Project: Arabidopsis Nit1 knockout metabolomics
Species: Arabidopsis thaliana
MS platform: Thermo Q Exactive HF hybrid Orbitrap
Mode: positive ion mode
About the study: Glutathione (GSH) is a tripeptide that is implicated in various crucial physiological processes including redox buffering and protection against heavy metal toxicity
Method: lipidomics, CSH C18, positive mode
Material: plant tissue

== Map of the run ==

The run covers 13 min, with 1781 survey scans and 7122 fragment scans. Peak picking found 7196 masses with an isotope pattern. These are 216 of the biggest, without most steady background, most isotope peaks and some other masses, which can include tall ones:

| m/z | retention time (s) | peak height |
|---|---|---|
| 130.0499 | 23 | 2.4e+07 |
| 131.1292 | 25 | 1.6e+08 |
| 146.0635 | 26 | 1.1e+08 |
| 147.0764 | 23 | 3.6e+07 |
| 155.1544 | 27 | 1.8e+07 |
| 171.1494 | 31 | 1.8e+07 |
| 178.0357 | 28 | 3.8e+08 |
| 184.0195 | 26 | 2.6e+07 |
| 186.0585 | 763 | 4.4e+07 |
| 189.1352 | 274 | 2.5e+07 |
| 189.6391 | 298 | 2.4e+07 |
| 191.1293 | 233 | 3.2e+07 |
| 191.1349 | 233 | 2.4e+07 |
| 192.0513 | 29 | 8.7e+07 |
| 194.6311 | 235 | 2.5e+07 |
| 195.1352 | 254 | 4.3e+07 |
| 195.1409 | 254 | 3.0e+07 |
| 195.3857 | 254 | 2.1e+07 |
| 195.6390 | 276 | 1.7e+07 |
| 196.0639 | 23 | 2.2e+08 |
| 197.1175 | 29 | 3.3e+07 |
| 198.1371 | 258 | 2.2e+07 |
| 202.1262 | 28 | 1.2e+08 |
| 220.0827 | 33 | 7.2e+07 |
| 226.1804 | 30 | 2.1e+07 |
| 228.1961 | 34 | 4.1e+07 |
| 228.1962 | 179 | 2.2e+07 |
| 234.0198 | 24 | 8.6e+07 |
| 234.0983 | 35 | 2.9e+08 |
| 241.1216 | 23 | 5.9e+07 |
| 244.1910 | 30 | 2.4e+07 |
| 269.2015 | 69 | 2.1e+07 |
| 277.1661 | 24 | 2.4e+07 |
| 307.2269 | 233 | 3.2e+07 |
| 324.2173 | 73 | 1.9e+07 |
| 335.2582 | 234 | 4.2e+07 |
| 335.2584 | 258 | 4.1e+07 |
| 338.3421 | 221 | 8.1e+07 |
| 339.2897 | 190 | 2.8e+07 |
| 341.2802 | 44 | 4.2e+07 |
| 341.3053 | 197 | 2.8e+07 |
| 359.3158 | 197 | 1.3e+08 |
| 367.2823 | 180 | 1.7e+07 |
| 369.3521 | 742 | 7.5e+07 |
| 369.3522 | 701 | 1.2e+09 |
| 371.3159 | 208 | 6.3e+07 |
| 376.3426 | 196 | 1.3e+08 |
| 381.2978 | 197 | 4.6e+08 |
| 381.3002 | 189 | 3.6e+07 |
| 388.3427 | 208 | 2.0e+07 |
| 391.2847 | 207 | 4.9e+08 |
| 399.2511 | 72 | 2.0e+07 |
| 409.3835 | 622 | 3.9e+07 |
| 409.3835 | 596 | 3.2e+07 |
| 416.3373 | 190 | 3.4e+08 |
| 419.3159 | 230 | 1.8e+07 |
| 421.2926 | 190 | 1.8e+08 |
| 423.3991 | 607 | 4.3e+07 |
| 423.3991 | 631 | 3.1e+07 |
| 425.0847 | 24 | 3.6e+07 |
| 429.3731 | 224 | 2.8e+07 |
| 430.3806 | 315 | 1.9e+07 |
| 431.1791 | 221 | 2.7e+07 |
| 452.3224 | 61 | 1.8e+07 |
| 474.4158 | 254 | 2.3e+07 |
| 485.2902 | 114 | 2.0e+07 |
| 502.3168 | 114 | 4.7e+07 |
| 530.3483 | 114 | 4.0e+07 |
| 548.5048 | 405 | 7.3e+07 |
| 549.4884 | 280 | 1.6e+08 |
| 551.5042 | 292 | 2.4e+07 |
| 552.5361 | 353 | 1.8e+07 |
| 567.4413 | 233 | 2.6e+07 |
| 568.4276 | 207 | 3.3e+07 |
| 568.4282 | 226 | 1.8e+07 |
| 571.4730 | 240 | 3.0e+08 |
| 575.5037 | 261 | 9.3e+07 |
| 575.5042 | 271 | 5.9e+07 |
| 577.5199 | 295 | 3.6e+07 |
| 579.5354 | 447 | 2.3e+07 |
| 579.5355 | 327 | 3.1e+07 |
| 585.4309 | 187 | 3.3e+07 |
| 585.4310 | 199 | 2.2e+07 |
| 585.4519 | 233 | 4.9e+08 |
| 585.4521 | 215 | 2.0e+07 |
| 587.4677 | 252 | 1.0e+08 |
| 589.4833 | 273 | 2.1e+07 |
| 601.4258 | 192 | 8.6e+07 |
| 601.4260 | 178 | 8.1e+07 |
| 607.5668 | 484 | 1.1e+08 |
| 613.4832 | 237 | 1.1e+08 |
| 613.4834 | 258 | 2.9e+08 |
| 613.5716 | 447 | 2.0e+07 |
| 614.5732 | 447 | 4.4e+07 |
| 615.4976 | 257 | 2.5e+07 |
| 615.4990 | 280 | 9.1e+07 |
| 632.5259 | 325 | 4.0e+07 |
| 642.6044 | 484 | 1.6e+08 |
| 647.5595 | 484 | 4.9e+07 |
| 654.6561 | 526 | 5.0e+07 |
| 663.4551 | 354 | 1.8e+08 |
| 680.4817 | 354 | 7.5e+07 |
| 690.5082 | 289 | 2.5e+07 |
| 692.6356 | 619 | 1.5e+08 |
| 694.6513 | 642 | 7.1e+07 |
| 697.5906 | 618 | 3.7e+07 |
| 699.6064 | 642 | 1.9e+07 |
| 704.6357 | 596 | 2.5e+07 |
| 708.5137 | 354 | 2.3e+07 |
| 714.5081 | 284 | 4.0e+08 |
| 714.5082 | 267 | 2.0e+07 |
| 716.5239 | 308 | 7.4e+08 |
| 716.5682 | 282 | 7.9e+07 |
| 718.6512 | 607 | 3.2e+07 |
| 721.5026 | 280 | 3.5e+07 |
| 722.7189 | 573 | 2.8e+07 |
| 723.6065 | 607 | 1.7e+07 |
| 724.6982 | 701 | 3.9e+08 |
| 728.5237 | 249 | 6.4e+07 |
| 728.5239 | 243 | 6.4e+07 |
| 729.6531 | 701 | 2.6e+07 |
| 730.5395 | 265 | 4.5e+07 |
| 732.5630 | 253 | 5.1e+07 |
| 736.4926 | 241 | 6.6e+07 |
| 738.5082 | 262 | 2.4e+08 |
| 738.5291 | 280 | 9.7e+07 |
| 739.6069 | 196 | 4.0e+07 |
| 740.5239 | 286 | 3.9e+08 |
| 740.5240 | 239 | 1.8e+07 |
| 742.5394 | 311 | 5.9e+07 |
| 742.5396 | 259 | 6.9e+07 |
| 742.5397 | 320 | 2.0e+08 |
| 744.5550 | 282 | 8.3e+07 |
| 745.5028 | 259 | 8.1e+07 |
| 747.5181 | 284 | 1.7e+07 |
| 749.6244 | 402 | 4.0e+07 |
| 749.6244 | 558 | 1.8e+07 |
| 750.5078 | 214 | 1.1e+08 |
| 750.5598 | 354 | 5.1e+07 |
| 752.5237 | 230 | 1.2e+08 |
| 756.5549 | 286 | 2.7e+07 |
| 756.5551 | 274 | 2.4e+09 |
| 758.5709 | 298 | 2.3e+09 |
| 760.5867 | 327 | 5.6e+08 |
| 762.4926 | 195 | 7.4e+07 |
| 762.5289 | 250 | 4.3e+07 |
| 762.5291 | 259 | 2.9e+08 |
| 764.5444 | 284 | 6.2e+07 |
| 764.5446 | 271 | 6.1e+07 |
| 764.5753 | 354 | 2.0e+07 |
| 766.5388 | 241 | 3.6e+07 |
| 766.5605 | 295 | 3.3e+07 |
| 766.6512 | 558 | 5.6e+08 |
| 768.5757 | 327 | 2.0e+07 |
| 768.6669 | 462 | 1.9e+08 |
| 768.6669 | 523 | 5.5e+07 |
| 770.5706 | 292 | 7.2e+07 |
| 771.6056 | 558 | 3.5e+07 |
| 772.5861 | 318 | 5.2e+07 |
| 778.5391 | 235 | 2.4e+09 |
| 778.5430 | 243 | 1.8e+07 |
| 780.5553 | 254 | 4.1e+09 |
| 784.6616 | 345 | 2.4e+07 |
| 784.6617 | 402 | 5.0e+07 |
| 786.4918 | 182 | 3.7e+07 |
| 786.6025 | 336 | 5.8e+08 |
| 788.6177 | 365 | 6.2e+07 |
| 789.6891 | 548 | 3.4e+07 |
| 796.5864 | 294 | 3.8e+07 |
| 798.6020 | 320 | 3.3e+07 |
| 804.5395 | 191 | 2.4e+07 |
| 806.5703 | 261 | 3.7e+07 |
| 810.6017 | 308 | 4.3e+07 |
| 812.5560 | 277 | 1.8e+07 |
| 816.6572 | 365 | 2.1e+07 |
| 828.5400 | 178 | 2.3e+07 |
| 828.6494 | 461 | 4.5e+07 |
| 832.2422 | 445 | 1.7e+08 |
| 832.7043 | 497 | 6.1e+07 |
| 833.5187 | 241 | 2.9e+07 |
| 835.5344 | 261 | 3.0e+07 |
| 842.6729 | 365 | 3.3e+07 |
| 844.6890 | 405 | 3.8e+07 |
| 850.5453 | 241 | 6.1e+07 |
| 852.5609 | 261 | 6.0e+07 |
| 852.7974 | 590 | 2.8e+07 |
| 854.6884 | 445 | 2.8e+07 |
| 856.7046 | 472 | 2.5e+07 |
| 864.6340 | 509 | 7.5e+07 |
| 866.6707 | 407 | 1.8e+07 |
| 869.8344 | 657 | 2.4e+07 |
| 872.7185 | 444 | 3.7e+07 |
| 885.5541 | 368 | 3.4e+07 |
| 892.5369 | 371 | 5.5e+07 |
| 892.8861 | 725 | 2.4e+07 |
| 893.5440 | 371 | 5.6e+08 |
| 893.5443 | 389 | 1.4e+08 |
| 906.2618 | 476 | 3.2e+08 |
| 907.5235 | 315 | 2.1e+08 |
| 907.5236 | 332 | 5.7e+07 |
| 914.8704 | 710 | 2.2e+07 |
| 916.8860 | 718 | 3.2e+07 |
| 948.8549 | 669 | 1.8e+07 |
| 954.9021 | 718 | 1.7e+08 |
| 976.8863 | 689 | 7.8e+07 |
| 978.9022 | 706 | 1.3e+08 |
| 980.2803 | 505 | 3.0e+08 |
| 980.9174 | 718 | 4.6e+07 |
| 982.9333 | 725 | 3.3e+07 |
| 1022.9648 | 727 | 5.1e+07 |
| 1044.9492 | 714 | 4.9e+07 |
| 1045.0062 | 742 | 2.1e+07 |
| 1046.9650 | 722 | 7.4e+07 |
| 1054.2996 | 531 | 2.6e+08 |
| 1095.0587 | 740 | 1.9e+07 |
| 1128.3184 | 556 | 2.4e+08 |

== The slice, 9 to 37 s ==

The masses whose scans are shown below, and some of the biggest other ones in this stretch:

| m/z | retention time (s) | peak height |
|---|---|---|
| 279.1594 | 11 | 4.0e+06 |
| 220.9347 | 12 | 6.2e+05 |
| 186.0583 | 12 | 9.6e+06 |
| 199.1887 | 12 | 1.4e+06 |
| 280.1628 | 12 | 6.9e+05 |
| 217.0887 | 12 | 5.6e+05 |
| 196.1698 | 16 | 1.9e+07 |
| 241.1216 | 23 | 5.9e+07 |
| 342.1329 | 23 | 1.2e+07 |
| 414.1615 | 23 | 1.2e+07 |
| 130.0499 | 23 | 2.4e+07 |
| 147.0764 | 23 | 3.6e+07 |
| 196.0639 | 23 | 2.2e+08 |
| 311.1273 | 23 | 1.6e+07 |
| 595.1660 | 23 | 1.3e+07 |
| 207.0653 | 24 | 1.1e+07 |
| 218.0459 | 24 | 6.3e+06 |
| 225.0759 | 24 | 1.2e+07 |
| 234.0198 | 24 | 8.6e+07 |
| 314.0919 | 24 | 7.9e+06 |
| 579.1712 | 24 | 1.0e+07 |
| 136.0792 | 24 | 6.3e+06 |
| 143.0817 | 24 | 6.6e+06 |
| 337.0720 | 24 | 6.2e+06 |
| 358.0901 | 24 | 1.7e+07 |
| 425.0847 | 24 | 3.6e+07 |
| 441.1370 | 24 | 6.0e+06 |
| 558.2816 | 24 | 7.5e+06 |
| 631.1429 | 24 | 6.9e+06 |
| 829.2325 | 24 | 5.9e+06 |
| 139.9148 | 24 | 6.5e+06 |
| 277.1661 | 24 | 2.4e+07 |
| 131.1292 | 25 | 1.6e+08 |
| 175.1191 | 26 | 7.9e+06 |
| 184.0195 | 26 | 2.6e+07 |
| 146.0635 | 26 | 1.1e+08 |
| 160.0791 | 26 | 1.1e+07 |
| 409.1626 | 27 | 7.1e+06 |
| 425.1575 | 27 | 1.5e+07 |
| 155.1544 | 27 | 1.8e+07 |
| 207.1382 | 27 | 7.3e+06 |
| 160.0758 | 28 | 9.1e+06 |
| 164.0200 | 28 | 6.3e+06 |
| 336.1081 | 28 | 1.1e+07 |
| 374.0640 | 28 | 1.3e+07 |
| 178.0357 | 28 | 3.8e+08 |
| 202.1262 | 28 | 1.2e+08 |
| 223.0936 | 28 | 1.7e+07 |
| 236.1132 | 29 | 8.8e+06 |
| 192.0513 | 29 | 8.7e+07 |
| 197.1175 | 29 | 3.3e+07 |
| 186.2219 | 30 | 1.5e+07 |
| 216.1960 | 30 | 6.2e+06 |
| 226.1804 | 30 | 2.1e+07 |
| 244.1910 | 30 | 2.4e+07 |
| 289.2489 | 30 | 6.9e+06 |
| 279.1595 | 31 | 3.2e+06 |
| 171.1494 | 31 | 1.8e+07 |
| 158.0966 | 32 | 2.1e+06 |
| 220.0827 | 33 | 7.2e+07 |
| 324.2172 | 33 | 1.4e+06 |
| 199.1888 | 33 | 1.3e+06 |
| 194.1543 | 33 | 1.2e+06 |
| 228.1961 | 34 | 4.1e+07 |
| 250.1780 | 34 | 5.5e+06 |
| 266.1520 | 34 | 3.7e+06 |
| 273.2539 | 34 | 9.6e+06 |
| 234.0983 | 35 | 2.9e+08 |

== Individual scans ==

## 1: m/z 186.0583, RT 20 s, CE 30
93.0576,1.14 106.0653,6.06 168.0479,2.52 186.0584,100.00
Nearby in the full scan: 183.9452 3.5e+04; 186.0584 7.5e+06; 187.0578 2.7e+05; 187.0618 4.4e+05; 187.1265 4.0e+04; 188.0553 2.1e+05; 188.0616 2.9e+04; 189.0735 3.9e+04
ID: Ion formula probably C8H12NO2S+. The call may need more than this one scan.
Annotated peaks: 93.0576: C6H7N+•; 106.0653: C7H8N+ (loss of CH4O2S); 168.0479: C8H10NOS+ (loss of H2O); 186.0584: precursor

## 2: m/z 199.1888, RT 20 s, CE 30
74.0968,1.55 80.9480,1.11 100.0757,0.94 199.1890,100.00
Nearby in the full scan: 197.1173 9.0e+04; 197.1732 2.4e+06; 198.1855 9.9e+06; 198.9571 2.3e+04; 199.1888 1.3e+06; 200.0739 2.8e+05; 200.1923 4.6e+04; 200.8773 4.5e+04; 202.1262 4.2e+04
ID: Ion formula C12H24NO+; adduct and structure open. The selected precursor is its M+1 isotope peak.

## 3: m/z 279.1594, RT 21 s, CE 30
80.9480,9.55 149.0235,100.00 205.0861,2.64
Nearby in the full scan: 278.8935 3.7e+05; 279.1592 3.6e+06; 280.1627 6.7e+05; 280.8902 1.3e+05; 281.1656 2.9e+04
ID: Tentatively Dibutyl phthalate, CCCCOC(=O)c1ccccc1C(=O)OCCCC or a related isomer (C16H22O4, [M+H]+).
Candidates for C16H22O4 [M+H]+, with the chance of each: Dibutyl phthalate, CCCCOC(=O)c1ccccc1C(=O)OCCCC (47%); Diisobutyl phthalate, CC(C)COC(=O)c1ccccc1C(=O)OCC(C)C (6%); Octyl hydrogen phthalate, CCCCCCCCOC(=O)c1ccccc1C(=O)O (4%); Butyl isobutyl phthalate, CCCCOC(=O)c1ccccc1C(=O)OCC(C)C (4%); other (39%)
Annotated peaks: 149.0235: C8H5O3+

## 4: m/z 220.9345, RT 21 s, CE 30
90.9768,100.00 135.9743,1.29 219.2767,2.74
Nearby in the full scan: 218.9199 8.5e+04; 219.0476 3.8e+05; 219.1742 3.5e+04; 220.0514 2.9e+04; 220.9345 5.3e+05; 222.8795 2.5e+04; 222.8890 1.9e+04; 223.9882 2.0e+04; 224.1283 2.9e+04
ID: Reads as inorganic or metal-containing ion. This scan alone may not settle the call.

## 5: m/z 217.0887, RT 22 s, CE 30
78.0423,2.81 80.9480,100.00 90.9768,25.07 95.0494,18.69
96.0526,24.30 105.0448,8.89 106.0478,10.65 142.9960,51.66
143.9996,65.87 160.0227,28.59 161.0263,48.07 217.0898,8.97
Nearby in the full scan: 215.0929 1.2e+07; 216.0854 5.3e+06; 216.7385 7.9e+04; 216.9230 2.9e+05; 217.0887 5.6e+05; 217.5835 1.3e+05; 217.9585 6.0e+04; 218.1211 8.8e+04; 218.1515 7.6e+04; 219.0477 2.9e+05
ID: Losses from the precursor: C4H8 to 161.0263. By mass alone: 95.0494 C6H7O+.

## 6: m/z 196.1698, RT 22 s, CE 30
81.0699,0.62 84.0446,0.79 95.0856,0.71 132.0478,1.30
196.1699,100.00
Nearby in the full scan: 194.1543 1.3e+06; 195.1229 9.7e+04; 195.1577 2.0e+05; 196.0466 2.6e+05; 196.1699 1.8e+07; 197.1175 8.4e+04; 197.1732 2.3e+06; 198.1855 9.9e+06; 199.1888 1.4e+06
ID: Ion formula C12H22NO+; adduct and structure open.
Annotated peaks: 81.0699: C6H9+; 84.0446: C4H6NO+; 95.0856: C7H11+; 196.1699: precursor

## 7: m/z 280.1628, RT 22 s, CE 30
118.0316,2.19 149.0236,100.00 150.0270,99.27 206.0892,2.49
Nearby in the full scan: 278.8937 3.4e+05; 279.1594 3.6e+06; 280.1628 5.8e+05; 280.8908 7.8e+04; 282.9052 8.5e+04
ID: Tentatively Dibutyl phthalate, CCCCOC(=O)c1ccccc1C(=O)OCCCC or a related isomer (C16H22O4, [M+H]+). The selected precursor is its M+1 isotope peak.

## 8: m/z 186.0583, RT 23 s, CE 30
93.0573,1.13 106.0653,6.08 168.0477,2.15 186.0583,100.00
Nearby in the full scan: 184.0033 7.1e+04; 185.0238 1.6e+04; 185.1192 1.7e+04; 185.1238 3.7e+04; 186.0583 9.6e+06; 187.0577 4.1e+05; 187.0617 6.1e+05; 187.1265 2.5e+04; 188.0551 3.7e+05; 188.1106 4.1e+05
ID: Ion formula probably C8H12NO2S+. The call may need more than this one scan.
Annotated peaks: 93.0573: C6H7N+•; 106.0653: C7H8N+ (loss of CH4O2S); 168.0477: C8H10NOS+ (loss of H2O); 186.0583: precursor

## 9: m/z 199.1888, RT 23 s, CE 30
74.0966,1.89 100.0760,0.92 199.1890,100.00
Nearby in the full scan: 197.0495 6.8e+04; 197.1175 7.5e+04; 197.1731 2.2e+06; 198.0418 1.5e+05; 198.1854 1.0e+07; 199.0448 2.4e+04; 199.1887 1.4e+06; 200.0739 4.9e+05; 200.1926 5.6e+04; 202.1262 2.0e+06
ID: Ion formula C12H24NO+; adduct and structure open. The selected precursor is its M+1 isotope peak.

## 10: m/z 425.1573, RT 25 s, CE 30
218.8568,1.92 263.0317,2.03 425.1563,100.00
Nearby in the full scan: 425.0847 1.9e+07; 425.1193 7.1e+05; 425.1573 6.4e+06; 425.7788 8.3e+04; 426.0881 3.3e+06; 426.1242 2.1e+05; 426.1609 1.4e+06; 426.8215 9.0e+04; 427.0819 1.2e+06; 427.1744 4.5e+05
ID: Ion formula probably C22H26NaO7+. This scan alone may not settle the call. The spectrum may be mixed.
Annotated peaks: 263.0317: C14H8NaO4+; 425.1563: precursor

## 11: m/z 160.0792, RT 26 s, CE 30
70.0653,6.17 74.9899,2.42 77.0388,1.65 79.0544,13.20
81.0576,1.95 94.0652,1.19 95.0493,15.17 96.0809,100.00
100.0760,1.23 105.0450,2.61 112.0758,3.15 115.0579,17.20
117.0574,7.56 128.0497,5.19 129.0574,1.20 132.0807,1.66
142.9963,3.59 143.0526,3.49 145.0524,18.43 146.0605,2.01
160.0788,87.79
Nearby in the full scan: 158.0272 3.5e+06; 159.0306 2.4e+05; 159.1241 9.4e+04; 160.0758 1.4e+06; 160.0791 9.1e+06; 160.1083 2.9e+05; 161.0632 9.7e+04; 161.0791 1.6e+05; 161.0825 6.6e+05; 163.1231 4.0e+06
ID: Ion formula probably C7H14NOS+. The call may need more than this one scan.
Candidates for C7H13NOS [M+H]+, with the chance of each: 6-methylsulfinylhexanenitrile, C[S+]([O-])CCCCCC#N (44%); 6-(methylthio)hexanenitrile oxide, CSCCCCCC#[N+][O-] (5%); other (51%)
Annotated peaks: 70.0653: C4H8N+ (loss of C3H6OS); 79.0544: C6H7+; 95.0493: C6H7O+; 96.0809: C6H10N+ (loss of CH4OS); 115.0579: C6H11S+ (loss of CH3NO); 160.0788: precursor

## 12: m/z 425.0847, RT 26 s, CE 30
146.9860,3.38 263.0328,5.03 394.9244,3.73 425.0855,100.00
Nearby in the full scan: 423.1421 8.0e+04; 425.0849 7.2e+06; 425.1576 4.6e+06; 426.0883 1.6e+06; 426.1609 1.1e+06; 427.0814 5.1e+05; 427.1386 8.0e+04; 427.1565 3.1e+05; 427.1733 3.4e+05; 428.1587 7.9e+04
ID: Ion formula probably C20H18NaO9+. This scan alone may not settle the call.

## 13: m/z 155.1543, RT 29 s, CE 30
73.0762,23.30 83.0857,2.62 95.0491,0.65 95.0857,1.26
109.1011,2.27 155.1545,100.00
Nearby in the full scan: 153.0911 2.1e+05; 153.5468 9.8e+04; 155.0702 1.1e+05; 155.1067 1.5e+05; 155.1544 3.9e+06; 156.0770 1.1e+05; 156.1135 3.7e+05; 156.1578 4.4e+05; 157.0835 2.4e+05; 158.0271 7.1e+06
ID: Likely formula C9H18N2 ([M+H]+, ion C9H19N2+).
Candidates for C9H18N2 [M+H]+, with the chance of each: 1-cyclohexylpyrazolidine, C1CCC(N2CCCN2)CC1 (7%); N'-cyclohexyl-N,N-dimethylmethanimidamide, CN(C)C=NC1CCCCC1 (5%); other (88%)
Annotated peaks: 73.0762: C3H9N2+ (loss of C6H10); 83.0857: C6H11+ (loss of C3H8N2); 95.0857: C7H11+ (loss of C2H8N2); 109.1011: C8H13+ (loss of CH6N2); 155.1545: precursor

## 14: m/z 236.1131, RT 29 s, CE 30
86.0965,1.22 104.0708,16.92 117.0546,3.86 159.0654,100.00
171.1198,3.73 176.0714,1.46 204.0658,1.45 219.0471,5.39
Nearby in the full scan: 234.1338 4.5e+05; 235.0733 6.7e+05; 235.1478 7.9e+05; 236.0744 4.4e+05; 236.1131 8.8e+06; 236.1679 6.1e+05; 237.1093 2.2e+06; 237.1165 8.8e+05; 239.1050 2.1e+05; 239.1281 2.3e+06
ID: [M+NH4]+ of C9H14O6, probably triacetin, CC(=O)OCC(COC(C)=O)OC(C)=O.
Candidates for C9H14O6 [M+NH4]+, with the chance of each: triacetin, CC(=O)OCC(COC(C)=O)OC(C)=O (81%); 1,1-diacetyloxypropan-2-yl acetate, CC(=O)OC(C)C(OC(C)=O)OC(C)=O (4%); other (15%)
Annotated peaks: 159.0654: C7H11O4+ (loss of C2H7NO2)

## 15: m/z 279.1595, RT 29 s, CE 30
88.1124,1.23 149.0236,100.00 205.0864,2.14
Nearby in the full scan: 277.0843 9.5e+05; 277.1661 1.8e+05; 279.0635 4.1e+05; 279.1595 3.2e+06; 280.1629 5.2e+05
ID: Tentatively Dibutyl phthalate, CCCCOC(=O)c1ccccc1C(=O)OCCCC or a related isomer (C16H22O4, [M+H]+).
Candidates for C16H22O4 [M+H]+, with the chance of each: Dibutyl phthalate, CCCCOC(=O)c1ccccc1C(=O)OCCCC (47%); Diisobutyl phthalate, CC(C)COC(=O)c1ccccc1C(=O)OCC(C)C (5%); Octyl hydrogen phthalate, CCCCCCCCOC(=O)c1ccccc1C(=O)O (4%); Butyl isobutyl phthalate, CCCCOC(=O)c1ccccc1C(=O)OCC(C)C (3%); other (41%)
Annotated peaks: 149.0236: C8H5O3+

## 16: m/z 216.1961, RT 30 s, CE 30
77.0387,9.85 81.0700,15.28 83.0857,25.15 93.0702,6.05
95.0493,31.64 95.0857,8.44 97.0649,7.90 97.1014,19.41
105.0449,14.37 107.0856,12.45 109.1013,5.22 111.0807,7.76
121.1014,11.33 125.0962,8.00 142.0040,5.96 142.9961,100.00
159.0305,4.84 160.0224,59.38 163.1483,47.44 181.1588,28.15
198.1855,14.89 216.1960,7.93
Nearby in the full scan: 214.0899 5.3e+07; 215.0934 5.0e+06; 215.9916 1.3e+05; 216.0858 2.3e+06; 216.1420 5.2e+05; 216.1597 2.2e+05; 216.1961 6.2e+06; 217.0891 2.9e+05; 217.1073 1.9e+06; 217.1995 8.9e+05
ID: Ion formula probably C12H26NO2+.
Annotated peaks: 77.0387: C6H5+; 81.0700: C6H9+; 83.0857: C6H11+; 93.0702: C7H9+; 95.0493: C6H7O+; 95.0857: C7H11+; 97.0649: C6H9O+; 97.1014: C7H13+; 107.0856: C8H11+; 109.1013: C8H13+; 111.0807: C7H11O+; 163.1483: C12H19+ (loss of 2 H2O + NH3); 181.1588: C12H21O+ (loss of H2O + NH3); 198.1855: C12H24NO+ (loss of H2O); 216.1960: precursor

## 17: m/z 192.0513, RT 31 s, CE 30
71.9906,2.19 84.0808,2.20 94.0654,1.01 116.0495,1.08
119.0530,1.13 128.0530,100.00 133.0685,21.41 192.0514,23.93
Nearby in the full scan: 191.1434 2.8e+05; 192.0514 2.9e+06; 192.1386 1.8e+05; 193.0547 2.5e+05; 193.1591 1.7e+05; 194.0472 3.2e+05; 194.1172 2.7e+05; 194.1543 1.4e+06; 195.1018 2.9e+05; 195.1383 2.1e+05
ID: [M+H]+ of C7H13NOS2, probably 1-isothiocyanato-5-(methylsulfinyl)pentane, C[S+]([O-])CCCCCN=C=S.
Candidates for C7H13NOS2 [M+H]+, with the chance of each: 1-isothiocyanato-5-(methylsulfinyl)pentane, C[S+]([O-])CCCCCN=C=S (74%); other (26%)
Annotated peaks: 128.0530: C6H10NS+ (*CCCCCN=C=S); 133.0685: C6H13OS+ (*CCCCC[S+](C)[O-]); 192.0514: precursor

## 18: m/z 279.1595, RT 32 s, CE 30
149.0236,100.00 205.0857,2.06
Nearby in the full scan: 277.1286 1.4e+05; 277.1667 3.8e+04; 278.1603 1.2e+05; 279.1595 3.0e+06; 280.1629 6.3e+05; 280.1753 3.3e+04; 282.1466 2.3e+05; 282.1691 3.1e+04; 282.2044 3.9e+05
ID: Tentatively Dibutyl phthalate, CCCCOC(=O)c1ccccc1C(=O)OCCCC or a related isomer (C16H22O4, [M+H]+).
Candidates for C16H22O4 [M+H]+, with the chance of each: Dibutyl phthalate, CCCCOC(=O)c1ccccc1C(=O)OCCCC (47%); Diisobutyl phthalate, CC(C)COC(=O)c1ccccc1C(=O)OCC(C)C (8%); Octyl hydrogen phthalate, CCCCCCCCOC(=O)c1ccccc1C(=O)O (6%); Butyl isobutyl phthalate, CCCCOC(=O)c1ccccc1C(=O)OCC(C)C (3%); other (36%)
Annotated peaks: 149.0236: C8H5O3+

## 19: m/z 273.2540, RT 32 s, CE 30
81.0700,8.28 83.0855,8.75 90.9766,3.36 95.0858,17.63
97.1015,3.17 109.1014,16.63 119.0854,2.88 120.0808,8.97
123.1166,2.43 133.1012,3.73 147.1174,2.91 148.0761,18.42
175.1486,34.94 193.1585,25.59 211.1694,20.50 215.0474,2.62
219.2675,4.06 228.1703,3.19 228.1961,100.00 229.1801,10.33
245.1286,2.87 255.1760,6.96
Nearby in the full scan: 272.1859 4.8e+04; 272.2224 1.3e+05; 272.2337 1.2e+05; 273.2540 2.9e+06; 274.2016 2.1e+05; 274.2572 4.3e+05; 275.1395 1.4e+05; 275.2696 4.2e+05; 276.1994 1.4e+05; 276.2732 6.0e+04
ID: Ion formula probably C15H33N2O2+. This ion alone may not settle the call.
Annotated peaks: 81.0700: C6H9+; 83.0855: C6H11+; 95.0858: C7H11+; 109.1014: C8H13+; 120.0808: C8H10N+; 228.1961: C13H26NO2+ (loss of C2H7N)

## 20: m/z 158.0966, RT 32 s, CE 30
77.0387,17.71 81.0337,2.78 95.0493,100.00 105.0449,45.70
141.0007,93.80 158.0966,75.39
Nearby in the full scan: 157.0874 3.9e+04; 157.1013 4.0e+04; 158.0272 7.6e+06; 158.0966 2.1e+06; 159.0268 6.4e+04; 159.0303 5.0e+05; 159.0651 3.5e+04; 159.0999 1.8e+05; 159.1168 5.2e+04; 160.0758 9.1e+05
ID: By mass alone: 77.0387 C6H5+. The spectrum may be mixed.

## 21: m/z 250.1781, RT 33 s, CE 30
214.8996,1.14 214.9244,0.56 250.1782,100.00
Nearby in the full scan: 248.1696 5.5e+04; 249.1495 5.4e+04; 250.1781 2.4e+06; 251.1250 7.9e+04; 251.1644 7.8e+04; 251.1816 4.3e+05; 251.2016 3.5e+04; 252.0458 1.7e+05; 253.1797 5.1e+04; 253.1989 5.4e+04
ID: Ion formula C13H25NNaO2+; adduct and structure open. This ion alone may not settle the call.

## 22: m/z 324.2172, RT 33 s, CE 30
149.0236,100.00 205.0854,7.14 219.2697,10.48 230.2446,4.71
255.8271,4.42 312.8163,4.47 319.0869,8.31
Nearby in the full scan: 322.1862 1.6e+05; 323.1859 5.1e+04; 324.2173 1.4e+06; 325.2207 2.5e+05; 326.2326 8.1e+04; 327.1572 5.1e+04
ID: Ion formula probably C18H30NO4+.
Annotated peaks: 149.0236: C8H5O3+

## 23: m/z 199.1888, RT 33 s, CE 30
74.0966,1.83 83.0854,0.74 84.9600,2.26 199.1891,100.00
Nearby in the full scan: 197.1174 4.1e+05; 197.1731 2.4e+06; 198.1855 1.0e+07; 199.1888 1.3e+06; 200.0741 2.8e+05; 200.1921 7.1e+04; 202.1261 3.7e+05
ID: Ion formula C12H24NO+; adduct and structure open. The selected precursor is its M+1 isotope peak.

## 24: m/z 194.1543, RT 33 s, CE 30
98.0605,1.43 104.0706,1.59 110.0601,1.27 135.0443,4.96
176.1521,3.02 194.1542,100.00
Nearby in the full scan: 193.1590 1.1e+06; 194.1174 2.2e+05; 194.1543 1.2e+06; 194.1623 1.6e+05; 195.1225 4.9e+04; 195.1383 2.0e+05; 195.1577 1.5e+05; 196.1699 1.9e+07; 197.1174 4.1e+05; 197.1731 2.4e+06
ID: Ion formula probably C12H20NO+. This ion alone may not settle the call.

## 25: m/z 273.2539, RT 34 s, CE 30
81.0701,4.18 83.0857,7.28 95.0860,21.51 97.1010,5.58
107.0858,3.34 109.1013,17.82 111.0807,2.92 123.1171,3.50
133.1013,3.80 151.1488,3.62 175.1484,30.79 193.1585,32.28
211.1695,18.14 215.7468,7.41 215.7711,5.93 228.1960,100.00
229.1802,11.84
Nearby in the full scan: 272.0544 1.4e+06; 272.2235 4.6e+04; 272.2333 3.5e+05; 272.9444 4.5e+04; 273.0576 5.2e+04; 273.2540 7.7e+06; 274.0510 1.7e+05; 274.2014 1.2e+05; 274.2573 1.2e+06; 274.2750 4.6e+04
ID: Ion formula probably C15H33N2O2+. This ion alone may not settle the call.
Annotated peaks: 81.0701: C6H9+; 83.0857: C6H11+; 95.0860: C7H11+; 97.1010: C7H13+; 109.1013: C8H13+; 228.1960: C13H26NO2+ (loss of C2H7N)

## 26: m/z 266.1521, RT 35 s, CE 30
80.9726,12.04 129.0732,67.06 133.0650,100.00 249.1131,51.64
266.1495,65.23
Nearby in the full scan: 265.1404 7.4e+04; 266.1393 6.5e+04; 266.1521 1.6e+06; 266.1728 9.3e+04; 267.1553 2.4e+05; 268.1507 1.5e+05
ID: Comes out with scan 21, and the two masses fit one molecule, C13H25NO2, as [M+Na]+ there and [M+K]+ here. From this scan alone: Reads as siloxane background ion. This scan alone may not settle the call.

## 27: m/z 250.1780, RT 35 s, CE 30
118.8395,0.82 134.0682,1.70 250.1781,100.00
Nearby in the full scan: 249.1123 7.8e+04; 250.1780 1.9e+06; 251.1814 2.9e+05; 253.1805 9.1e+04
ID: Ion formula C13H25NNaO2+; adduct and structure open. This ion alone may not settle the call.

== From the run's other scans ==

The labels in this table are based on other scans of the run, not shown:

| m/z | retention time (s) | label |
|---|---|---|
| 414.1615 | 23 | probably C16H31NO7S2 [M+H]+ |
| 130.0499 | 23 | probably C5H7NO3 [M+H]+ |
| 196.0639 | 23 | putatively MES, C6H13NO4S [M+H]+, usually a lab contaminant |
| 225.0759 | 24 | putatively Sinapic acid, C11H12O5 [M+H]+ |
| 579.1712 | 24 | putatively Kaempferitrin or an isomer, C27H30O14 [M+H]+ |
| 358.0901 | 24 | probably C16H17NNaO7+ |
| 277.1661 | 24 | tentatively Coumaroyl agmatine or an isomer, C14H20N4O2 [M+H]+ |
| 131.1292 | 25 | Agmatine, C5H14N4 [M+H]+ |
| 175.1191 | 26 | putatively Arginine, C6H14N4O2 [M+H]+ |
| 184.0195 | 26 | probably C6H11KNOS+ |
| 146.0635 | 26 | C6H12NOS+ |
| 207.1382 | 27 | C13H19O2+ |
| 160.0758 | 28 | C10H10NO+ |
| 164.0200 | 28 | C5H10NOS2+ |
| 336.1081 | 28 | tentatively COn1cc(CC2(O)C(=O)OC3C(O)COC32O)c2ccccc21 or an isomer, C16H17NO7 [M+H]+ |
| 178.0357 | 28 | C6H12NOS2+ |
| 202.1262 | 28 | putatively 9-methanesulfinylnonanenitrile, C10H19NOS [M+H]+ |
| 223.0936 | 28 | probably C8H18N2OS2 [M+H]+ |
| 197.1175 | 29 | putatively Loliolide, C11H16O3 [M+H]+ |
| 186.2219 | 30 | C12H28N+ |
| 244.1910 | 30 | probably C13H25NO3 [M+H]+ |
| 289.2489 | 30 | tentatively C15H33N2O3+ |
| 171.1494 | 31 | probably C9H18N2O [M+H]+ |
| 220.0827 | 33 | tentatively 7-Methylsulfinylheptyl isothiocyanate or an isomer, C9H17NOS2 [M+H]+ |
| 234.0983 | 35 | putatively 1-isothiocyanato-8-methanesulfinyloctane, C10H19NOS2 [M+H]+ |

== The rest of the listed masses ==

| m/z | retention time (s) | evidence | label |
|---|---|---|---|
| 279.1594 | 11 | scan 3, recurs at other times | tentatively Dibutyl phthalate or an isomer, C16H22O4 [M+H]+, usually a lab contaminant (perhaps background, or a peak's tail) |
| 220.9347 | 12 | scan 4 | probably an inorganic or metal-containing ion |
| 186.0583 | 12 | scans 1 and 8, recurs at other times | tentatively C8H12NO2S+ (perhaps background, or a peak's tail) |
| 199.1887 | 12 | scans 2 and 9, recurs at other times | perhaps an isotope peak of C12H24NO+ (perhaps background, or a peak's tail) |
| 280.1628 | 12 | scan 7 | perhaps an isotope peak of C16H23O4+ |
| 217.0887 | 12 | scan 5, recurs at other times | unlabelled (perhaps background, or a peak's tail) |
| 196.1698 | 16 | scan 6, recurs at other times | C12H22NO+ (perhaps background, or a peak's tail) |
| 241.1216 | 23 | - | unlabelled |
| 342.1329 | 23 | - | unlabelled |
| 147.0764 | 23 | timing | probably [M+NH4]+ of the molecule that gives 130.0499 (C5H7NO3) |
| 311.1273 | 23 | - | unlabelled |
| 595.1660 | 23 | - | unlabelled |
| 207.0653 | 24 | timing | probably [M+H-H2O]+ of the molecule that gives 225.0759 (putatively Sinapic acid) |
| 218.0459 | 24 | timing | probably [M+Na]+ of the molecule that gives 196.0639 (putatively MES), usually a lab contaminant |
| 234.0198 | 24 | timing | probably [M+K]+ of the molecule that gives 196.0639 (putatively MES), usually a lab contaminant |
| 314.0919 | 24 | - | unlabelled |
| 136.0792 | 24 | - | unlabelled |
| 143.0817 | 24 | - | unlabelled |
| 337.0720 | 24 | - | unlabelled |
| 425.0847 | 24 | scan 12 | tentatively C20H18NaO9+ |
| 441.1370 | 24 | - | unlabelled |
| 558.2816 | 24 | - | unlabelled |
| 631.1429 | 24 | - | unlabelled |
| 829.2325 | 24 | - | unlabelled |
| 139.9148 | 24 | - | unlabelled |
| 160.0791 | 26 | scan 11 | tentatively C7H14NOS+ |
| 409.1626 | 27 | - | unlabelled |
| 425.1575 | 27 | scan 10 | tentatively C22H26NaO7+ (the spectrum may be mixed) |
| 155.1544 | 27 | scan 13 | probably C9H18N2 [M+H]+ |
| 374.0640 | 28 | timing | probably [M+K]+ of the molecule that gives 336.1081 (tentatively COn1cc(CC2(O)C(=O)OC3C(O)COC32O)c2ccccc21 or an isomer) |
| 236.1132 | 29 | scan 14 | likely triacetin, C9H14O6 [M+NH4]+ |
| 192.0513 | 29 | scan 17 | likely 1-isothiocyanato-5-(methylsulfinyl)pentane, C7H13NOS2 [M+H]+ |
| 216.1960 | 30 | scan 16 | tentatively C12H26NO2+ |
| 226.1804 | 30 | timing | probably [M+H-H2O]+ of the molecule that gives 244.1910 (C13H25NO3) |
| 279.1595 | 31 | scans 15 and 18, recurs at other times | tentatively Dibutyl phthalate or an isomer, C16H22O4 [M+H]+, usually a lab contaminant (perhaps background, or a peak's tail) |
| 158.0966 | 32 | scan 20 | unlabelled |
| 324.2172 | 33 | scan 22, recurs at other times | tentatively C18H30NO4+ (perhaps background, or a peak's tail) |
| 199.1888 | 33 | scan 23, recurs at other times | perhaps an isotope peak of C12H24NO+ (perhaps background, or a peak's tail) |
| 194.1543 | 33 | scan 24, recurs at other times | tentatively C12H20NO+ (perhaps background, or a peak's tail) |
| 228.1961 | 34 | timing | probably [M+H]+ of the molecule that gives 250.1780 (C13H25NO2) |
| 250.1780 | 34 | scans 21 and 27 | probably C13H25NNaO2+, which with 228.1961 and 266.1520 fits [M+Na]+ of C13H25NO2 |
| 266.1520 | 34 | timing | probably [M+K]+ of the molecule that gives 250.1780 (C13H25NO2) |
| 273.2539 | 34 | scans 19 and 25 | tentatively C15H33N2O2+ |

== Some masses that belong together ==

- At 23 s, 3 masses probably come from one molecule, putatively MES (C6H13NO4S), usually a lab contaminant: 196.0639 [M+H]+, 218.0459 [M+Na]+ and 234.0198 [M+K]+.
- At 23 s, 2 masses probably come from one molecule, C5H7NO3: 130.0499 [M+H]+ and 147.0764 [M+NH4]+.
- At 24 s, 2 masses probably come from one molecule, putatively Sinapic acid (C11H12O5): 225.0759 [M+H]+ and 207.0653 [M+H-H2O]+.
- At 28 s, 2 masses probably come from one molecule, tentatively COn1cc(CC2(O)C(=O)OC3C(O)COC32O)c2ccccc21 or an isomer (C16H17NO7): 336.1081 [M+H]+ and 374.0640 [M+K]+.
- At 30 s, 2 masses probably come from one molecule, C13H25NO3: 244.1910 [M+H]+ and 226.1804 [M+H-H2O]+.
- At 34 s, 3 masses probably come from one molecule, C13H25NO2: 250.1780 [M+Na]+, 228.1961 [M+H]+ and 266.1520 [M+K]+.